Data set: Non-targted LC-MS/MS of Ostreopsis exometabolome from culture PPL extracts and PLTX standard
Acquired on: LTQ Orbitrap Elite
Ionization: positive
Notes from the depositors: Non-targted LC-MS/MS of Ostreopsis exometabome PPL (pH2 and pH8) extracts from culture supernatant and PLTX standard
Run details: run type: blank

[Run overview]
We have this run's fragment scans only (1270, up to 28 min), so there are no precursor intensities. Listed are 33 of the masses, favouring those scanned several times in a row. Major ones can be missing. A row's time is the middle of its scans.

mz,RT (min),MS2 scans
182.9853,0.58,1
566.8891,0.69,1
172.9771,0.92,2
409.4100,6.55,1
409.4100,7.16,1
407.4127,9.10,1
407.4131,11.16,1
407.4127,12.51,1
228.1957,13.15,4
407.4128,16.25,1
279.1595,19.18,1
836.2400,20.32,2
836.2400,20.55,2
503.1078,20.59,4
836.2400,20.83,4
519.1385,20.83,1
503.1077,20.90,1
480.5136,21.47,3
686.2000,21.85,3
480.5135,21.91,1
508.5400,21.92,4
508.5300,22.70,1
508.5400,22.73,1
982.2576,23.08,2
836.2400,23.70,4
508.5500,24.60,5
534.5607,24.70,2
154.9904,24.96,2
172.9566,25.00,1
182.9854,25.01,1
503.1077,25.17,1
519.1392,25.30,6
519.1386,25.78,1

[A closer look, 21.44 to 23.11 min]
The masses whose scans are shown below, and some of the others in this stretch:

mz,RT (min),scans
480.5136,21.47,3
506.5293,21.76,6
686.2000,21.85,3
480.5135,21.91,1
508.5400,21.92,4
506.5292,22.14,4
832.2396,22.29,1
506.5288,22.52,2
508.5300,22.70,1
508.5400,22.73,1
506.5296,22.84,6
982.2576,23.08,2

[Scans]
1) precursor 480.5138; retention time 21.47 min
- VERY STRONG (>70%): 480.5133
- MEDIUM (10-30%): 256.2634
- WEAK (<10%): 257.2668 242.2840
Composition C32H66NO+; not identified further.
Peak assignments: 242.2840: C16H36N+; 256.2634: C16H34NO+; 480.5133: precursor

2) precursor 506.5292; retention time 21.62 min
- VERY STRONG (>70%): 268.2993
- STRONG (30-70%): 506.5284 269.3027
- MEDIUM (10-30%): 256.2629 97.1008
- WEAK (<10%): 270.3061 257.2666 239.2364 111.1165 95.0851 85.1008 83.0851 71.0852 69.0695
Composition C34H68NO+; not identified further. Likely class: Fatty Acyls.
Peak assignments: 69.0695: C5H9+; 71.0852: C5H11+; 83.0851: C6H11+; 85.1008: C6H13+; 95.0851: C7H11+; 97.1008: C7H13+; 111.1165: C8H15+; 239.2364: C16H31O+; 256.2629: C16H34NO+; 268.2993: C18H38N+; 506.5284: precursor

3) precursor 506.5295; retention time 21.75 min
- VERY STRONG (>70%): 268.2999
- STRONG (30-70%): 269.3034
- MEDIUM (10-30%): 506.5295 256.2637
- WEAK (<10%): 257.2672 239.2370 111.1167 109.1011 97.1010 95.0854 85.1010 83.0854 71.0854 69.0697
Composition C34H68NO+; not identified further. Likely class: Fatty Acyls.
Peak assignments: 69.0697: C5H9+; 71.0854: C5H11+; 83.0854: C6H11+; 85.1010: C6H13+; 95.0854: C7H11+; 97.1010: C7H13+; 111.1167: C8H15+; 239.2370: C16H31O+; 256.2637: C16H34NO+; 268.2999: C18H38N+; 506.5295: precursor

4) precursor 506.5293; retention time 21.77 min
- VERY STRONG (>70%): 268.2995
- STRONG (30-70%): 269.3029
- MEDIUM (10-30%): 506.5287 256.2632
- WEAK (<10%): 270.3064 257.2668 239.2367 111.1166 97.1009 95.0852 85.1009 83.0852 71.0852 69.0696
Composition C34H68NO+; not identified further. Likely class: Fatty Acyls.
Peak assignments: 69.0696: C5H9+; 71.0852: C5H11+; 83.0852: C6H11+; 85.1009: C6H13+; 95.0852: C7H11+; 97.1009: C7H13+; 111.1166: C8H15+; 239.2367: C16H31O+; 256.2632: C16H34NO+; 268.2995: C18H38N+; 506.5287: precursor

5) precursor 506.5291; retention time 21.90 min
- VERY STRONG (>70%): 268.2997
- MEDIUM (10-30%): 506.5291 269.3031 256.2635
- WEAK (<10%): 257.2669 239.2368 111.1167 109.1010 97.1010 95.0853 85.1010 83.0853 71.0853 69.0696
Composition C34H68NO+; not identified further. Likely class: Fatty Acyls.
Peak assignments: 69.0696: C5H9+; 71.0853: C5H11+; 83.0853: C6H11+; 85.1010: C6H13+; 95.0853: C7H11+; 97.1010: C7H13+; 239.2368: C16H31O+; 256.2635: C16H34NO+; 268.2997: C18H38N+; 506.5291: precursor

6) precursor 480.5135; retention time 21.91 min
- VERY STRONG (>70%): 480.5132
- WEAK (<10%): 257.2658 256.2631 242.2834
Composition C32H66NO+; not identified further.
Peak assignments: 242.2834: C16H36N+; 256.2631: C16H34NO+; 480.5132: precursor

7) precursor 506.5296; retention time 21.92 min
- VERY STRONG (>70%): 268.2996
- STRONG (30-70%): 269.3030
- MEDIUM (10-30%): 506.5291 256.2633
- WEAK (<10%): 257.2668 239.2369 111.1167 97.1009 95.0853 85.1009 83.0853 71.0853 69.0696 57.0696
Composition C34H68NO+; not identified further. Likely class: Fatty Acyls.
Peak assignments: 69.0696: C5H9+; 71.0853: C5H11+; 83.0853: C6H11+; 85.1009: C6H13+; 95.0853: C7H11+; 97.1009: C7H13+; 111.1167: C8H15+; 239.2369: C16H31O+; 256.2633: C16H34NO+; 268.2996: C18H38N+; 506.5291: precursor

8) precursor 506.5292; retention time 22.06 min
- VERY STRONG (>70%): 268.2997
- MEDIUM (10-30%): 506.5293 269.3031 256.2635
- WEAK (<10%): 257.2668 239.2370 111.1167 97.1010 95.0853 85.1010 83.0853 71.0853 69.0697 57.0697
Composition C34H68NO+; not identified further.
Peak assignments: 69.0697: C5H9+; 71.0853: C5H11+; 83.0853: C6H11+; 85.1010: C6H13+; 95.0853: C7H11+; 97.1010: C7H13+; 239.2370: C16H31O+; 256.2635: C16H34NO+; 268.2997: C18H38N+; 506.5293: precursor

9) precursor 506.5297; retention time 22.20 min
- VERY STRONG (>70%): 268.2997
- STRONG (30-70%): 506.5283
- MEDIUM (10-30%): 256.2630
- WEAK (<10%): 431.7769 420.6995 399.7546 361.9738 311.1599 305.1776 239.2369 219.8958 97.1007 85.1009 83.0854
Ion C34H68NO+, likely [M+H]+ of C34H67NO; structure open.
Peak assignments: 83.0854: C6H11+; 85.1009: C6H13+; 97.1007: C7H13+; 239.2369: C16H31O+; 256.2630: C16H34NO+; 268.2997: C18H38N+; 506.5283: precursor

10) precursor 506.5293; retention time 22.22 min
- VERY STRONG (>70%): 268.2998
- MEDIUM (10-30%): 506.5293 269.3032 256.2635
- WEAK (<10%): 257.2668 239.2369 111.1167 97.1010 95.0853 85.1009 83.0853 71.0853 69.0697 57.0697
Composition C34H68NO+; not identified further.
Peak assignments: 69.0697: C5H9+; 71.0853: C5H11+; 83.0853: C6H11+; 85.1009: C6H13+; 95.0853: C7H11+; 97.1010: C7H13+; 111.1167: C8H15+; 239.2369: C16H31O+; 256.2635: C16H34NO+; 268.2998: C18H38N+; 506.5293: precursor

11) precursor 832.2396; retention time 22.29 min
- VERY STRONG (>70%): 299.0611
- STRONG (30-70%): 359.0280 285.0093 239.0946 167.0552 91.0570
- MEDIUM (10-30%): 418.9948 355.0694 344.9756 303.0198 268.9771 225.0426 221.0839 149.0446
Reads as siloxane background ion.

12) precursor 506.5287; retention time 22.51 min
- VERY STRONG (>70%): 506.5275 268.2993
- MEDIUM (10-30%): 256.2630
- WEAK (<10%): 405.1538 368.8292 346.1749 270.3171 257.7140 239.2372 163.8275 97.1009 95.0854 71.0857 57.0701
Ion C34H68NO+, likely [M+H]+ of C34H67NO; structure open.
Candidates for C34H67NO [M+H]+, with the chance of each: N-[(Z)-octadec-9-enyl]hexadecanamide, CCCCCCCCC=CCCCCCCCCNC(=O)CCCCCCCCCCCCCCC (50%); other (50%)
Peak assignments: 57.0701: C4H9+; 71.0857: C5H11+; 95.0854: C7H11+; 97.1009: C7H13+; 239.2372: C16H31O+; 256.2630: C16H34NO+; 268.2993: C18H38N+; 506.5275: precursor

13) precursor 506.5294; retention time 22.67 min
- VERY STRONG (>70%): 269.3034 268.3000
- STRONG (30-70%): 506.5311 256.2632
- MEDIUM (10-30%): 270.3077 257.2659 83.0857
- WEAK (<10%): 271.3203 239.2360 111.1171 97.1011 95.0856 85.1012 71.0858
Ion C34H68NO+, likely [M+H]+ of C34H67NO; structure open.
Candidates for C34H67NO [M+H]+, with the chance of each: N-[(Z)-octadec-9-enyl]hexadecanamide, CCCCCCCCC=CCCCCCCCCNC(=O)CCCCCCCCCCCCCCC (51%); other (49%)
Peak assignments: 71.0858: C5H11+; 83.0857: C6H11+; 85.1012: C6H13+; 95.0856: C7H11+; 97.1011: C7H13+; 111.1171: C8H15+; 239.2360: C16H31O+; 256.2632: C16H34NO+; 268.3000: C18H38N+; 506.5311: precursor

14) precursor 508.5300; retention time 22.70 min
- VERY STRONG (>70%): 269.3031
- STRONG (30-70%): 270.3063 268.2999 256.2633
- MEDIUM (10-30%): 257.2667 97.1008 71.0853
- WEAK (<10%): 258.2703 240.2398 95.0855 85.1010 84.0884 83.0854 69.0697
By mass alone: 97.1008 C7H13+, 95.0855 C7H11+, 85.1010 C6H13+, 83.0854 C6H11+, 71.0853 C5H11+, 69.0697 C5H9+.

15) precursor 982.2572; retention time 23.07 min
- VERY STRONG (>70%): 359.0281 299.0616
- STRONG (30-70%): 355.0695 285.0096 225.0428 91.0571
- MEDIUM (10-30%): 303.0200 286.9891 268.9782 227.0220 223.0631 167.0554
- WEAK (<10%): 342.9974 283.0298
Reads as siloxane background ion.

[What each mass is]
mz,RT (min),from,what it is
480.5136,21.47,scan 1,C32H66NO+
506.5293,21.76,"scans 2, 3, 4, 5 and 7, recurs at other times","C34H68NO+ (perhaps background, or a peak's tail)"
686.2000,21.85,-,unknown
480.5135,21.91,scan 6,C32H66NO+
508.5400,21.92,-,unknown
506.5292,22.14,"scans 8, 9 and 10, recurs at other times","probably C34H67NO [M+H]+ (perhaps background, or a peak's tail)"
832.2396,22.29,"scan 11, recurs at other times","probably a siloxane background ion (perhaps background, or a peak's tail)"
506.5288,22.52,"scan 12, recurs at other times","probably C34H67NO [M+H]+ (perhaps background, or a peak's tail)"
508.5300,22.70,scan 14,unknown
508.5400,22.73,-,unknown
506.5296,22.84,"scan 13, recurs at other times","probably C34H67NO [M+H]+ (perhaps background, or a peak's tail)"
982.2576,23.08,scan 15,probably a siloxane background ion